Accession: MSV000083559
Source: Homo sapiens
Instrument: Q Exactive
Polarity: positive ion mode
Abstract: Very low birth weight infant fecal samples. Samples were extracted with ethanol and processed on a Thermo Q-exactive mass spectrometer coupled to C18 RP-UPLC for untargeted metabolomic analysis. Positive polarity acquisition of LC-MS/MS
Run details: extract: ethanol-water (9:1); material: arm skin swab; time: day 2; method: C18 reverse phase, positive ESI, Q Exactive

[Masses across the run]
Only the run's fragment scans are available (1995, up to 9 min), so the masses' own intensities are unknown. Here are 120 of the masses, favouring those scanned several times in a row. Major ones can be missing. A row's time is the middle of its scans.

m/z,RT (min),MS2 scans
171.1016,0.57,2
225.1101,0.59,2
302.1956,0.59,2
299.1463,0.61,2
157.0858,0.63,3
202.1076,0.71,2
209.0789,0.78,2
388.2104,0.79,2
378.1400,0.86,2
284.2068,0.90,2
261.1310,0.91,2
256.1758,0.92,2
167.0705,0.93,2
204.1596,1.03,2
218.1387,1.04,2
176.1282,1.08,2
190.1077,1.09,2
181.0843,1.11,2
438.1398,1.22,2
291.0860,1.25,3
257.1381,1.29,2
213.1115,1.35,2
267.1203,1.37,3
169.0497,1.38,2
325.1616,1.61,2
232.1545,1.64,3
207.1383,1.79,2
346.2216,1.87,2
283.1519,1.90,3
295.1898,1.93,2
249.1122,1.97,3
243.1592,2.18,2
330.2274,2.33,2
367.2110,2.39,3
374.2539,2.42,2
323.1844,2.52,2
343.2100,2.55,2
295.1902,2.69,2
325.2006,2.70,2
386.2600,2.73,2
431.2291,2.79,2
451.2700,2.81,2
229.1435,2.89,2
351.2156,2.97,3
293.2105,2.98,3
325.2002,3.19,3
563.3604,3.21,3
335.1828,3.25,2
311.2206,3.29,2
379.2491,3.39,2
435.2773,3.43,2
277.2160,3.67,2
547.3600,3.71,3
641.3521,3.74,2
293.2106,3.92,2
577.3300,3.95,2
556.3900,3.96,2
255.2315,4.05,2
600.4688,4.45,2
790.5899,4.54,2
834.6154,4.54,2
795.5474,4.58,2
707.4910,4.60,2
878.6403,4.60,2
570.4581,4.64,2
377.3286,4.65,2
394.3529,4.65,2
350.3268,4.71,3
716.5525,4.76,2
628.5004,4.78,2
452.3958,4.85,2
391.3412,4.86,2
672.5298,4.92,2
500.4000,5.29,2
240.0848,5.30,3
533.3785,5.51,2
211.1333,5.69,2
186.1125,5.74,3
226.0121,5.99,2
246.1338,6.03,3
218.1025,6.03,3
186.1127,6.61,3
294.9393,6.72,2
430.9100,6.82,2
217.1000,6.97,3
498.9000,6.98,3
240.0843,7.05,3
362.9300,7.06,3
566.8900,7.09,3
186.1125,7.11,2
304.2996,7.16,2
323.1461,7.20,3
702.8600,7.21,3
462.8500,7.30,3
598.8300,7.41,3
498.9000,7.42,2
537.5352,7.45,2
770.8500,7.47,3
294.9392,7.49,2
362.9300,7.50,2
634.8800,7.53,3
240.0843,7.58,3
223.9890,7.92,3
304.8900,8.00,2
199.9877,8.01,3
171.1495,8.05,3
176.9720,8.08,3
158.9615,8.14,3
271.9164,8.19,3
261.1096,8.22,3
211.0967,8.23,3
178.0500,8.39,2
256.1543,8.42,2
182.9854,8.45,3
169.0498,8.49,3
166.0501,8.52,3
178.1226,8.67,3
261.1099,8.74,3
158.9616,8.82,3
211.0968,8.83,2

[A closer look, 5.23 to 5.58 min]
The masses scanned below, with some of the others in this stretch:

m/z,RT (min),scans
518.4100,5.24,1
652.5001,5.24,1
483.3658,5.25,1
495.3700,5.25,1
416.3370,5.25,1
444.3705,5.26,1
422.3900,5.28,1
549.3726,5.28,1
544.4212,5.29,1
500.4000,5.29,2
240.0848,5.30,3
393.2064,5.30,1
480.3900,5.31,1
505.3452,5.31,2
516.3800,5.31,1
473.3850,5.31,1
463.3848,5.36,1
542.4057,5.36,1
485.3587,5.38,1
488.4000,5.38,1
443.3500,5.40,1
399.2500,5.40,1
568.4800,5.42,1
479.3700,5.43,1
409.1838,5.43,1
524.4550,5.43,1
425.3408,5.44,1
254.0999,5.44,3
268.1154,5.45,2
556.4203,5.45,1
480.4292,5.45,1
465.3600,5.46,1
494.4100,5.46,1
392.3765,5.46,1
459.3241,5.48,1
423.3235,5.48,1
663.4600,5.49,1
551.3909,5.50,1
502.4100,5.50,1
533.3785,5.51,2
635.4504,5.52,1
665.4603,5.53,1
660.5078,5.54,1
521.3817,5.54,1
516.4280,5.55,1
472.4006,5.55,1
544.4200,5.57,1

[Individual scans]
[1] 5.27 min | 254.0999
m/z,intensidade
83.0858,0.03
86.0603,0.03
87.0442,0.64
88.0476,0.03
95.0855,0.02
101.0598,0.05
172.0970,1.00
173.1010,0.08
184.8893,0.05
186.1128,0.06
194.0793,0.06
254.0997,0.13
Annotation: [M+Na]+ of C10H17NO5; best candidate, uncertain: 2-[acetyl(2-acetyloxyethyl)amino]ethyl acetate, CC(=O)OCCN(CCOC(C)=O)C(C)=O.
Peak formulas, by exact mass:
- 87.0442 = C4H7O2+ (loss of C6H10NNaO3)
- 101.0598 = C5H9O2+ (loss of C5H8NNaO3)
- 172.0970 = C8H14NO3+ (loss of C2H3NaO2)
- 186.1128 = C9H16NO3+ (loss of CHNaO2)
- 194.0793 = C8H13NNaO3+ (loss of C2H4O2)
- 254.0997 = C10H17NNaO5+ (precursor)
Chance of each structure for C10H17NO5 [M+Na]+:
- 2-[acetyl(2-acetyloxyethyl)amino]ethyl acetate, CC(=O)OCCN(CCOC(C)=O)C(C)=O, p=0.65
- none of these, p=0.35

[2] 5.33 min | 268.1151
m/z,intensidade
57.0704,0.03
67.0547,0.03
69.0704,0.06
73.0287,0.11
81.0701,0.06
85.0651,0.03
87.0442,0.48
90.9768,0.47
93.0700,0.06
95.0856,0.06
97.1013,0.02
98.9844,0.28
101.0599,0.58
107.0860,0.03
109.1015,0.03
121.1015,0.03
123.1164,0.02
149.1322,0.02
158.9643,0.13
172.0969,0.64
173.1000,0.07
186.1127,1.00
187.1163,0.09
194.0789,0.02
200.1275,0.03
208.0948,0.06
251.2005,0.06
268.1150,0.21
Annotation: Ion C11H19NNaO5+, likely [M+Na]+ of C11H19NO5; structure open. This ion alone may not settle the call.
Peak formulas, by exact mass:
- 69.0704 = C5H9+ (loss of C6H10NNaO5)
- 73.0287 = C3H5O2+ (loss of C8H14NNaO3)
- 81.0701 = C6H9+ (loss of C5H10NNaO5)
- 87.0442 = C4H7O2+ (loss of C7H12NNaO3)
- 93.0700 = C7H9+ (loss of C4H10NNaO5)
- 95.0856 = C7H11+ (loss of C4H8NNaO5)
- 101.0599 = C5H9O2+ (loss of C6H10NNaO3)
- 172.0969 = C8H14NO3+ (loss of C3H5NaO2)
- 186.1127 = C9H16NO3+ (loss of C2H3NaO2)
- 208.0948 = C9H15NNaO3+ (loss of C2H4O2)
- 268.1150 = C11H19NNaO5+ (precursor)

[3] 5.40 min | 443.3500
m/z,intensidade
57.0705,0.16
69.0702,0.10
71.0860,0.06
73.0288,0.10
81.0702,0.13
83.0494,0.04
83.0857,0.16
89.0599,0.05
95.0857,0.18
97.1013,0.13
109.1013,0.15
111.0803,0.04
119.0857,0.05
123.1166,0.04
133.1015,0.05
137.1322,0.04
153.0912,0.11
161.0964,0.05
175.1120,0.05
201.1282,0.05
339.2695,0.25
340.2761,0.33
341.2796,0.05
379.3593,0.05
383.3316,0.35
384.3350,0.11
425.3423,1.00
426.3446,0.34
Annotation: Tentative composition C29H47O3+. This spectrum alone may not be enough to confirm it.
Peak formulas, by exact mass:
- 57.0705 = C4H9+
- 69.0702 = C5H9+
- 71.0860 = C5H11+
- 73.0288 = C3H5O2+
- 81.0702 = C6H9+
- 83.0494 = C5H7O+
- 83.0857 = C6H11+
- 95.0857 = C7H11+
- 97.1013 = C7H13+
- 109.1013 = C8H13+
- 111.0803 = C7H11O+
- 119.0857 = C9H11+
- 123.1166 = C9H15+
- 133.1015 = C10H13+
- 137.1322 = C10H17+
- 153.0912 = C9H13O2+
- 161.0964 = C11H13O+
- 175.1120 = C12H15O+
- 201.1282 = C14H17O+
- 339.2695 = C24H35O+ (loss of C5H12O2)
- 340.2761 = C24H36O+•
- 383.3316 = C27H43O+ (loss of C2H4O2)
- 425.3423 = C29H45O2+ (loss of H2O)

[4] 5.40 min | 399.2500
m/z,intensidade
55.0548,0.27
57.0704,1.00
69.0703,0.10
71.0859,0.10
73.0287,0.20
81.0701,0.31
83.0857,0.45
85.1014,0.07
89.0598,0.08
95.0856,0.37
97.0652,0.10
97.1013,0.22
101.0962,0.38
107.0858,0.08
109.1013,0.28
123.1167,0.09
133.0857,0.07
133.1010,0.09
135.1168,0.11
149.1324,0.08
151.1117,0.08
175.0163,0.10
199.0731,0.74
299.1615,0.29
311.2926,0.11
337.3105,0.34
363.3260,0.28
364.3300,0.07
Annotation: [M+H]+ of C18H39O7P; probably Tri(butoxyethyl)phosphate, CCCCOCCOP(=O)(OCCOCCCC)OCCOCCCC or a near isomer.
Peak formulas, by exact mass:
- 55.0548 = C4H7+
- 57.0704 = C4H9+
- 69.0703 = C5H9+
- 71.0859 = C5H11+
- 73.0287 = C3H5O2+
- 81.0701 = C6H9+
- 83.0857 = C6H11+
- 85.1014 = C6H13+
- 89.0598 = C4H9O2+
- 95.0856 = C7H11+
- 97.0652 = C6H9O+
- 97.1013 = C7H13+
- 101.0962 = C6H13O+
- 107.0858 = C8H11+
- 109.1013 = C8H13+
- 123.1167 = C9H15+
- 133.0857 = C6H13O3+
- 133.1010 = C10H13+
- 135.1168 = C10H15+
- 149.1324 = C11H17+
- 151.1117 = C10H15O+
- 175.0163 = C6H8O4P+
- 199.0731 = C6H16O5P+
- 299.1615 = C12H28O6P+ (loss of C6H12O)
Chance of each structure for C18H39O7P [M+H]+:
- Tri(butoxyethyl)phosphate, CCCCOCCOP(=O)(OCCOCCCC)OCCOCCCC, p=0.44
- tris[2-(2-methylpropoxy)ethyl] phosphate, CC(C)COCCOP(=O)(OCCOCC(C)C)OCCOCC(C)C, p=0.03
- tris(2-butan-2-yloxyethyl) phosphate, CCC(C)OCCOP(=O)(OCCOC(C)CC)OCCOC(C)CC, p=0.03
- none of these, p=0.50

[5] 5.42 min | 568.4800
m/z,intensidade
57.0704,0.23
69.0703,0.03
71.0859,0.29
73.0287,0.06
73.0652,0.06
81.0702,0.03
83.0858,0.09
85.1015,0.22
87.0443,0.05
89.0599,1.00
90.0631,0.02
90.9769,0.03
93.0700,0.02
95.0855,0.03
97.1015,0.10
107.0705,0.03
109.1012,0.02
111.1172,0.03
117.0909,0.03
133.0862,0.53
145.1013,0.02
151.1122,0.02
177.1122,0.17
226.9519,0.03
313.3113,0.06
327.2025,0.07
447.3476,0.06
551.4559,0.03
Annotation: Tentatively CCCCCCCCCCCCCCCCOCCOCCOCCOCCOCCOCCOCCO or a related isomer (C30H62O8, [M+NH4]+).
Peak formulas, by exact mass:
- 57.0704 = C4H9+
- 71.0859 = C5H11+
- 73.0287 = C3H5O2+
- 73.0652 = C4H9O+
- 83.0858 = C6H11+
- 85.1015 = C6H13+
- 87.0443 = C4H7O2+
- 97.1015 = C7H13+
- 327.2025 = C14H31O8+

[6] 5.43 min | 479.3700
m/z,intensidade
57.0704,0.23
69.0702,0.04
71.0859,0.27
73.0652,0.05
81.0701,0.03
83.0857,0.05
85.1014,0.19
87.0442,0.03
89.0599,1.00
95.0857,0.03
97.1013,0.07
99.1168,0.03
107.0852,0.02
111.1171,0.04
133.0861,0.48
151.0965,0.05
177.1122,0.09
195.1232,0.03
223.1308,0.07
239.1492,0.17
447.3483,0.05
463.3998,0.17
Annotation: Tentative composition C27H52NaO5+.
Peak formulas, by exact mass:
- 57.0704 = C4H9+
- 71.0859 = C5H11+
- 73.0652 = C4H9O+
- 83.0857 = C6H11+
- 85.1014 = C6H13+
- 97.1013 = C7H13+
- 151.0965 = C6H15O4+
- 223.1308 = C11H20NaO3+

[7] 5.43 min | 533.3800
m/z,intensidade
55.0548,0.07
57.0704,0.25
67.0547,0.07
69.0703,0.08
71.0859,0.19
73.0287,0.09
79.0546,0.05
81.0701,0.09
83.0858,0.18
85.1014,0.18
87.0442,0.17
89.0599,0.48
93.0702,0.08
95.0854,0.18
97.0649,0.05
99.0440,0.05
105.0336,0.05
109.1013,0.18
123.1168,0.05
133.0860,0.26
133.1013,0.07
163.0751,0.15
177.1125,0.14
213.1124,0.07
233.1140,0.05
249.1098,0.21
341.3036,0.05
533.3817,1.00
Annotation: Ion C30H54NaO6+, likely [M+Na]+ of C30H54O6; structure open. This scan alone may not settle the call.
Peak formulas, by exact mass:
- 55.0548 = C4H7+
- 57.0704 = C4H9+
- 67.0547 = C5H7+
- 69.0703 = C5H9+
- 71.0859 = C5H11+
- 73.0287 = C3H5O2+
- 79.0546 = C6H7+
- 81.0701 = C6H9+
- 83.0858 = C6H11+
- 85.1014 = C6H13+
- 87.0442 = C4H7O2+
- 93.0702 = C7H9+
- 95.0854 = C7H11+
- 97.0649 = C6H9O+
- 99.0440 = C5H7O2+
- 105.0336 = C7H5O+
- 109.1013 = C8H13+
- 123.1168 = C9H15+
- 133.1013 = C10H13+
- 163.0751 = C10H11O2+
- 213.1124 = C11H17O4+
- 233.1140 = C12H18NaO3+
- 249.1098 = C12H18NaO4+
- 341.3036 = C21H41O3+ (loss of C9H13NaO3)
- 533.3817 = C30H54NaO6+ (precursor)

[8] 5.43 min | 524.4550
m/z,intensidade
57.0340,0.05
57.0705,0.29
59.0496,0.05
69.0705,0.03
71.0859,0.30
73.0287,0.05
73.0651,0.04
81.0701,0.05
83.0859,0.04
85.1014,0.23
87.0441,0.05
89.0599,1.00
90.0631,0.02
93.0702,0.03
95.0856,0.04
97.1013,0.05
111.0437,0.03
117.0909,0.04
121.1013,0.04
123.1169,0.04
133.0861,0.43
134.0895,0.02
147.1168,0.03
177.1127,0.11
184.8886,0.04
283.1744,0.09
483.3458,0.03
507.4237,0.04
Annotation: Tentatively CCCCCCCCCCCCCCCCOCCOCCOCCOCCOCCOCCO or a related isomer (C28H58O7, [M+NH4]+). Class: Organooxygen compounds.
Peak formulas, by exact mass:
- 57.0340 = C3H5O+
- 57.0705 = C4H9+
- 59.0496 = C3H7O+
- 71.0859 = C5H11+
- 73.0287 = C3H5O2+
- 81.0701 = C6H9+
- 85.1014 = C6H13+
- 87.0441 = C4H7O2+
- 95.0856 = C7H11+
- 97.1013 = C7H13+
- 283.1744 = C12H27O7+
- 507.4237 = C28H59O7+ (loss of NH3)

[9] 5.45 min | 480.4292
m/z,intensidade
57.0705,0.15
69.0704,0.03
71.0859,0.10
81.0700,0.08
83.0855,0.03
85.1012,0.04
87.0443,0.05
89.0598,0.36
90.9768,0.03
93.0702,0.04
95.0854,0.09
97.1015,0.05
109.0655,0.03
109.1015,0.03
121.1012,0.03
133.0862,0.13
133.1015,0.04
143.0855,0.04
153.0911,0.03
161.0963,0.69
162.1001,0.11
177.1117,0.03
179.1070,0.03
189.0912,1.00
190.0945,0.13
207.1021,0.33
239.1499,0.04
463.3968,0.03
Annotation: Tentative composition C26H58NO6+. This scan alone may not settle the call.

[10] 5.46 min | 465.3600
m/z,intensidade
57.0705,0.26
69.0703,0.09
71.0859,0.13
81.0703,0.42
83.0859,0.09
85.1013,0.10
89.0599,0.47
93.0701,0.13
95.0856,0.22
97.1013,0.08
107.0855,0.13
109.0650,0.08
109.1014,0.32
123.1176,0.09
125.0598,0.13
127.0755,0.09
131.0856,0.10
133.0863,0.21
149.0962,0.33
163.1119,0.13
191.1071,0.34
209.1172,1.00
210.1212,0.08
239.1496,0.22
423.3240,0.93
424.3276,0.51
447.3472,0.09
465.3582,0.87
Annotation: By mass alone: 131.0856 C10H11+, 123.1176 C9H15+, 109.1014 C8H13+, 107.0855 C8H11+, 97.1013 C7H13+, 95.0856 C7H11+, 93.0701 C7H9+, 89.0599 C4H9O2+, 85.1013 C6H13+, 83.0859 C6H11+, 81.0703 C6H9+, 71.0859 C5H11+, 69.0703 C5H9+, 57.0705 C4H9+.

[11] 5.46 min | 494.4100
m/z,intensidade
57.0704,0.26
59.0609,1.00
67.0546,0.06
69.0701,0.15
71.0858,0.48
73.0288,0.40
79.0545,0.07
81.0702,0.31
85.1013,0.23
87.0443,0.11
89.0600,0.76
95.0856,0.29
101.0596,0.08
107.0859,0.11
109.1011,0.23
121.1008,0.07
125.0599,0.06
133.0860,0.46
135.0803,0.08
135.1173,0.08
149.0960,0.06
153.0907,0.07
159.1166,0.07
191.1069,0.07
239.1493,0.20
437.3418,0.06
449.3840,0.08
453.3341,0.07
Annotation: By mass alone: 159.1166 C12H15+, 135.1173 C10H15+, 109.1011 C8H13+, 107.0859 C8H11+, 95.0856 C7H11+, 89.0600 C4H9O2+, 87.0443 C4H7O2+, 85.1013 C6H13+, 81.0702 C6H9+, 79.0545 C6H7+, 73.0288 C3H5O2+, 71.0858 C5H11+, 69.0701 C5H9+, 67.0546 C5H7+, 59.0609 C2H7N2+, 57.0704 C4H9+.

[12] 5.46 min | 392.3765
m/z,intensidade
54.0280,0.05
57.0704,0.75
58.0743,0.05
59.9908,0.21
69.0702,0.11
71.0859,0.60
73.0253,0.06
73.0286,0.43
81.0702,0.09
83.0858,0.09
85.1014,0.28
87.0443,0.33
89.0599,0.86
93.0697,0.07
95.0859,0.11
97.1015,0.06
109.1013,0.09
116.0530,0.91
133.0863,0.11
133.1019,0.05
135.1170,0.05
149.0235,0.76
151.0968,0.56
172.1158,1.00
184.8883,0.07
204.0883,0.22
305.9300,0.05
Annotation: Ion C22H50NO4+, likely [M+NH4]+ of C22H46O4; structure open. This scan alone may not settle the call.
Peak formulas, by exact mass:
- 57.0704 = C4H9+
- 69.0702 = C5H9+
- 71.0859 = C5H11+
- 73.0286 = C3H5O2+
- 81.0702 = C6H9+
- 83.0858 = C6H11+
- 85.1014 = C6H13+
- 87.0443 = C4H7O2+
- 93.0697 = C7H9+
- 95.0859 = C7H11+
- 97.1015 = C7H13+
- 109.1013 = C8H13+
- 133.1019 = C10H13+
- 135.1170 = C10H15+
- 151.0968 = C6H15O4+
Chance of each structure for C22H46O4 [M+NH4]+:
- 2-[2-(2-hexadecoxyethoxy)ethoxy]ethanol, CCCCCCCCCCCCCCCCOCCOCCOCCO, p=0.38
- 2-[2-[2-(2-hexyldecoxy)ethoxy]ethoxy]ethanol, CCCCCCCCC(CCCCCC)COCCOCCOCCO, p=0.03
- none of these, p=0.59

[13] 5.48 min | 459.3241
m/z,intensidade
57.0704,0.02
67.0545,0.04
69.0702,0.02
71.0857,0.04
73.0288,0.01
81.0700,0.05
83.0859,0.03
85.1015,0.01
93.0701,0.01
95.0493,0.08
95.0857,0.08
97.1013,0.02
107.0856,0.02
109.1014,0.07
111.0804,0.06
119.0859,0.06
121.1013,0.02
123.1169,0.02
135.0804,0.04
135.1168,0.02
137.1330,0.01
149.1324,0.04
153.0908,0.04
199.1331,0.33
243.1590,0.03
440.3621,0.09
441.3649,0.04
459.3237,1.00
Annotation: By mass alone: 149.1324 C11H17+, 135.1168 C10H15+, 119.0859 C9H11+, 109.1014 C8H13+, 107.0856 C8H11+, 95.0857 C7H11+, 83.0859 C6H11+, 81.0700 C6H9+, 71.0857 C5H11+, 69.0702 C5H9+, 67.0545 C5H7+, 57.0704 C4H9+.

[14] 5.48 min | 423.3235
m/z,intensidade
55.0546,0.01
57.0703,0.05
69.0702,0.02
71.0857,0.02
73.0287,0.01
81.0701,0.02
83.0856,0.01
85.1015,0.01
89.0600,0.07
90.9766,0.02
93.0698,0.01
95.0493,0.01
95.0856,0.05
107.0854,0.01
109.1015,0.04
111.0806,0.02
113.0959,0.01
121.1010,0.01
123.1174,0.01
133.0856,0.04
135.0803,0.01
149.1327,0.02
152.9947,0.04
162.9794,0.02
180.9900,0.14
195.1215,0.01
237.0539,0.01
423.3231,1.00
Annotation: Tentative composition C29H43O2+. This spectrum alone may not be enough to confirm it.
Peak formulas, by exact mass:
- 55.0546 = C4H7+
- 57.0703 = C4H9+
- 69.0702 = C5H9+
- 71.0857 = C5H11+
- 73.0287 = C3H5O2+
- 81.0701 = C6H9+
- 83.0856 = C6H11+
- 85.1015 = C6H13+
- 93.0698 = C7H9+
- 95.0493 = C6H7O+
- 95.0856 = C7H11+
- 107.0854 = C8H11+
- 109.1015 = C8H13+
- 111.0806 = C7H11O+
- 113.0959 = C7H13O+
- 123.1174 = C9H15+
- 135.0803 = C9H11O+
- 149.1327 = C11H17+
- 423.3231 = C29H43O2+ (precursor)

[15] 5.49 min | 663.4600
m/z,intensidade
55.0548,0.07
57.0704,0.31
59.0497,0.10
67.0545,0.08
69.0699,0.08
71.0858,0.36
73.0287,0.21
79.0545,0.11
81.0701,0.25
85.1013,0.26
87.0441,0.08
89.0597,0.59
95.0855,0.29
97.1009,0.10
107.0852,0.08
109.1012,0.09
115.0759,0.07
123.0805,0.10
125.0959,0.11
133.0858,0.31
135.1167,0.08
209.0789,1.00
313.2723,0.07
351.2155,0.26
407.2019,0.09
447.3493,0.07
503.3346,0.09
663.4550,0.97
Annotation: By mass alone: 135.1167 C10H15+, 115.0759 C6H11O2+, 109.1012 C8H13+, 107.0852 C8H11+, 97.1009 C7H13+, 95.0855 C7H11+, 89.0597 C4H9O2+, 87.0441 C4H7O2+, 85.1013 C6H13+, 81.0701 C6H9+, 79.0545 C6H7+, 73.0287 C3H5O2+, 71.0858 C5H11+, 69.0699 C5H9+, 67.0545 C5H7+, 59.0497 C3H7O+, 57.0704 C4H9+, 55.0548 C4H7+.

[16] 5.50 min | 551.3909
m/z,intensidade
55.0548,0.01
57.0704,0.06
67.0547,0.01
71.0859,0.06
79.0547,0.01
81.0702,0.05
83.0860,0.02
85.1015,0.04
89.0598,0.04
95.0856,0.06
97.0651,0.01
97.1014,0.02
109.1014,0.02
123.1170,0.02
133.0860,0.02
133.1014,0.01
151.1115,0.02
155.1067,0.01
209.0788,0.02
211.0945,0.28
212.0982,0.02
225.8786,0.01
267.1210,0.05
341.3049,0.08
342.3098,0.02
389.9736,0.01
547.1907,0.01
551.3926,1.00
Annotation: Comes out with scan 8, and the two masses fit one molecule, C28H58O7, as [M+NH4]+ there and [M+2Na-H]+ here. From this scan alone: Tentative composition C30H56NaO7+.
Peak formulas, by exact mass:
- 57.0704 = C4H9+
- 67.0547 = C5H7+
- 71.0859 = C5H11+
- 79.0547 = C6H7+
- 81.0702 = C6H9+
- 83.0860 = C6H11+
- 85.1015 = C6H13+
- 95.0856 = C7H11+
- 97.1014 = C7H13+
- 109.1014 = C8H13+
- 123.1170 = C9H15+
- 133.1014 = C10H13+
- 151.1115 = C10H15O+
- 155.1067 = C9H15O2+
- 209.0788 = C9H14NaO4+
- 211.0945 = C9H16NaO4+
- 267.1210 = C12H20NaO5+
- 341.3049 = C21H41O3+
- 551.3926 = C30H56NaO7+ (precursor)

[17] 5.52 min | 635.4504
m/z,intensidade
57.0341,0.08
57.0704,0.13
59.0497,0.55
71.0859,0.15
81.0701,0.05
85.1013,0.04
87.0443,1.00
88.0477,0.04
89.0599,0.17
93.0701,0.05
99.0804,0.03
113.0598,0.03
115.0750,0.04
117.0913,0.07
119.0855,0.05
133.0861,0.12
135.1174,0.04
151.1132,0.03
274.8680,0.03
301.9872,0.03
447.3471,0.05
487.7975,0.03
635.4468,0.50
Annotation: By mass alone: 119.0855 C9H11+, 93.0701 C7H9+, 89.0599 C4H9O2+, 87.0443 C4H7O2+, 81.0701 C6H9+, 71.0859 C5H11+, 59.0497 C3H7O+, 57.0704 C4H9+, 57.0341 C3H5O+. Tentative formulas, best first: C37H63O8+ 0.31.

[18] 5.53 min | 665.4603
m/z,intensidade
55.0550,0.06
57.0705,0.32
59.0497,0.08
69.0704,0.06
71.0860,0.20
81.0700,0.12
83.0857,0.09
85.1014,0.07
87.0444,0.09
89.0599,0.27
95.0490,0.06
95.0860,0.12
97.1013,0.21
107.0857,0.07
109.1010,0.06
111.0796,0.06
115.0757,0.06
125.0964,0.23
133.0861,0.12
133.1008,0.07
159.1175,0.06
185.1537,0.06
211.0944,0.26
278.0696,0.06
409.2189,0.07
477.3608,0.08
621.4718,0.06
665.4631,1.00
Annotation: Tentative composition C36H66NaO9+.
Peak formulas, by exact mass:
- 55.0550 = C4H7+
- 57.0705 = C4H9+
- 59.0497 = C3H7O+
- 69.0704 = C5H9+
- 71.0860 = C5H11+
- 81.0700 = C6H9+
- 83.0857 = C6H11+
- 85.1014 = C6H13+
- 87.0444 = C4H7O2+
- 95.0490 = C6H7O+
- 95.0860 = C7H11+
- 97.1013 = C7H13+
- 107.0857 = C8H11+
- 109.1010 = C8H13+
- 111.0796 = C7H11O+
- 115.0757 = C6H11O2+
- 133.1008 = C10H13+
- 159.1175 = C12H15+
- 185.1537 = C11H21O2+
- 211.0944 = C9H16NaO4+
- 409.2189 = C20H34NaO7+
- 477.3608 = C29H49O5+
- 621.4718 = C35H66NaO7+ (loss of CO2)
- 665.4631 = C36H66NaO9+ (precursor)

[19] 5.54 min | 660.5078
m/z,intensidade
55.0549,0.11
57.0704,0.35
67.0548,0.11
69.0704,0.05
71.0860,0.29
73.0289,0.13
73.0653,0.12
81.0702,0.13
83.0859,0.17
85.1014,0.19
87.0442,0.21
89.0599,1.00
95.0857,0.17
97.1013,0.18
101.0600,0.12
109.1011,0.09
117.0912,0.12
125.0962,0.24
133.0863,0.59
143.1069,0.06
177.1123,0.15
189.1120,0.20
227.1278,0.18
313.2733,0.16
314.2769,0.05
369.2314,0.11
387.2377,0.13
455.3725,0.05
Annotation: Tentative composition C36H70NO9+. This scan alone may not settle the call.
Peak formulas, by exact mass:
- 55.0549 = C4H7+
- 57.0704 = C4H9+
- 67.0548 = C5H7+
- 69.0704 = C5H9+
- 71.0860 = C5H11+
- 73.0289 = C3H5O2+
- 73.0653 = C4H9O+
- 81.0702 = C6H9+
- 83.0859 = C6H11+
- 85.1014 = C6H13+
- 87.0442 = C4H7O2+
- 95.0857 = C7H11+
- 97.1013 = C7H13+
- 101.0600 = C5H9O2+
- 109.1011 = C8H13+
- 117.0912 = C6H13O2+
- 143.1069 = C8H15O2+
- 189.1120 = C9H17O4+
- 227.1278 = C12H19O4+
- 313.2733 = C19H37O3+
- 387.2377 = C20H35O7+
- 455.3725 = C27H51O5+

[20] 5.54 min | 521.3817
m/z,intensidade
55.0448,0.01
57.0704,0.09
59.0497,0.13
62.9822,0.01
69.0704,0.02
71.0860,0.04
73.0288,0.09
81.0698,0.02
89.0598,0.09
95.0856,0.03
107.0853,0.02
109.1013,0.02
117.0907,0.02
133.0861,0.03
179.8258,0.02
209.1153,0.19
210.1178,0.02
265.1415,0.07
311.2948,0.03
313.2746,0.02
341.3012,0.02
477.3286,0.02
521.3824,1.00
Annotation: Tentative composition C29H54NaO6+.
Peak formulas, by exact mass:
- 57.0704 = C4H9+
- 59.0497 = C3H7O+
- 69.0704 = C5H9+
- 71.0860 = C5H11+
- 73.0288 = C3H5O2+
- 81.0698 = C6H9+
- 95.0856 = C7H11+
- 107.0853 = C8H11+
- 109.1013 = C8H13+
- 117.0907 = C6H13O2+
- 209.1153 = C10H18NaO3+
- 265.1415 = C13H22NaO4+
- 311.2948 = C20H39O2+
- 313.2746 = C19H37O3+
- 521.3824 = C29H54NaO6+ (precursor)

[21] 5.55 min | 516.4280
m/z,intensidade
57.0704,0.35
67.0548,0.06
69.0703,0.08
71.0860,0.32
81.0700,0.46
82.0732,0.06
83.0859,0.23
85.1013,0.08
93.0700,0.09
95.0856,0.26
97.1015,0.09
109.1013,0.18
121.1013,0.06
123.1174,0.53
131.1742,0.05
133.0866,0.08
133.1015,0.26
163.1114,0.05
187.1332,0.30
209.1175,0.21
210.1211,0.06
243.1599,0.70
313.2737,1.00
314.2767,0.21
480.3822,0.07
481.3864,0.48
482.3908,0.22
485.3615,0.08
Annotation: Tentative composition C29H58NO6+.
Peak formulas, by exact mass:
- 57.0704 = C4H9+
- 67.0548 = C5H7+
- 69.0703 = C5H9+
- 71.0860 = C5H11+
- 81.0700 = C6H9+
- 83.0859 = C6H11+
- 85.1013 = C6H13+
- 93.0700 = C7H9+
- 95.0856 = C7H11+
- 97.1015 = C7H13+
- 109.1013 = C8H13+
- 123.1174 = C9H15+
- 133.1015 = C10H13+
- 163.1114 = C11H15O+
- 187.1332 = C10H19O3+
- 209.1175 = C12H17O3+
- 243.1599 = C13H23O4+
- 313.2737 = C19H37O3+
- 481.3864 = C29H53O5+ (loss of H2O + NH3)

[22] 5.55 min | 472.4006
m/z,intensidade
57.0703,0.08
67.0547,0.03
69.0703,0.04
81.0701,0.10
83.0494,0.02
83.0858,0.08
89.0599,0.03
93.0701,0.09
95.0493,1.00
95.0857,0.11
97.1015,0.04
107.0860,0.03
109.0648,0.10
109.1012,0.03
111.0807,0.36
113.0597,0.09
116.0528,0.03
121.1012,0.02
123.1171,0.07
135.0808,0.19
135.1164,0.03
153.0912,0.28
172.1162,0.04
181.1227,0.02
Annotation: Tentative composition C27H54NO5+. This ion alone may not settle the call.
Peak formulas, by exact mass:
- 57.0703 = C4H9+
- 69.0703 = C5H9+
- 81.0701 = C6H9+
- 83.0858 = C6H11+
- 93.0701 = C7H9+
- 95.0493 = C6H7O+
- 95.0857 = C7H11+
- 109.0648 = C7H9O+
- 111.0807 = C7H11O+
- 113.0597 = C6H9O2+
- 123.1171 = C9H15+
- 135.0808 = C9H11O+
- 153.0912 = C9H13O2+

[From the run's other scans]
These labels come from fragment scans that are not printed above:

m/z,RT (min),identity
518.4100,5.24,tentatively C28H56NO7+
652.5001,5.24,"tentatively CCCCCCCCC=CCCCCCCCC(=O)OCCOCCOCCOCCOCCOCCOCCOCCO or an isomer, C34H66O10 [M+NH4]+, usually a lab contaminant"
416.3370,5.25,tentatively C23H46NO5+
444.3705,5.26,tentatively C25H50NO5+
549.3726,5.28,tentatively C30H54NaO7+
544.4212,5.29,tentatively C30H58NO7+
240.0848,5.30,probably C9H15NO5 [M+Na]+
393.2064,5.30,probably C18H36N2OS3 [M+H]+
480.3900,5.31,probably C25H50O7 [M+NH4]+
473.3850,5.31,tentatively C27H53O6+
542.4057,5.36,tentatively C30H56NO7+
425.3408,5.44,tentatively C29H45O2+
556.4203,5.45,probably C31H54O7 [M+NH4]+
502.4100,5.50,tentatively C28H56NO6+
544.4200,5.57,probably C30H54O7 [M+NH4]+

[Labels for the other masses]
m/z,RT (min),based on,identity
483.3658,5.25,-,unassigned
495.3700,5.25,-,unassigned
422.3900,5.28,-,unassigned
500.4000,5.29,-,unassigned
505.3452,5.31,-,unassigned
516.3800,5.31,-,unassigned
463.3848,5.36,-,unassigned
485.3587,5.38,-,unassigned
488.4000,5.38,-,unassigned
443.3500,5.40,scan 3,tentatively C29H47O3+
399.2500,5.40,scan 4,"likely Tri(butoxyethyl)phosphate or an isomer, C18H39O7P [M+H]+, usually a lab contaminant"
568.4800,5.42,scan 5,"tentatively CCCCCCCCCCCCCCCCOCCOCCOCCOCCOCCOCCOCCO or an isomer, C30H62O8 [M+NH4]+, usually a lab contaminant"
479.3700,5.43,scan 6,tentatively C27H52NaO5+
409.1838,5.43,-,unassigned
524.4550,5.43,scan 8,"tentatively CCCCCCCCCCCCCCCCOCCOCCOCCOCCOCCOCCO or an isomer, C28H58O7 [M+NH4]+, usually a lab contaminant"
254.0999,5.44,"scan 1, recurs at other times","tentatively 2-[acetyl(2-acetyloxyethyl)amino]ethyl acetate, C10H17NO5 [M+Na]+, usually a lab contaminant (perhaps background, or a peak's tail)"
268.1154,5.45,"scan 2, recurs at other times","probably C11H19NO5 [M+Na]+ (perhaps background, or a peak's tail)"
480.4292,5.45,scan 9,tentatively C26H58NO6+
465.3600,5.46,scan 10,unassigned
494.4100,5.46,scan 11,unassigned
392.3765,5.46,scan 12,probably C22H46O4 [M+NH4]+
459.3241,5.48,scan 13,unassigned
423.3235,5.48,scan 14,tentatively C29H43O2+
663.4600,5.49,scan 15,unassigned
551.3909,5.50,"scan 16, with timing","tentatively C30H56NaO7+, though it may just be [M+2Na-H]+ of the molecule that gives 524.4550 (tentatively CCCCCCCCCCCCCCCCOCCOCCOCCOCCOCCOCCO or an isomer), usually a lab contaminant"
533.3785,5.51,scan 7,probably C30H54O6 [M+Na]+
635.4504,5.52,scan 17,unassigned
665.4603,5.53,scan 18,tentatively C36H66NaO9+
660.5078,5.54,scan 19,tentatively C36H70NO9+
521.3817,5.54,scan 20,tentatively C29H54NaO6+
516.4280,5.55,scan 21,tentatively C29H58NO6+
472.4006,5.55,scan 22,tentatively C27H54NO5+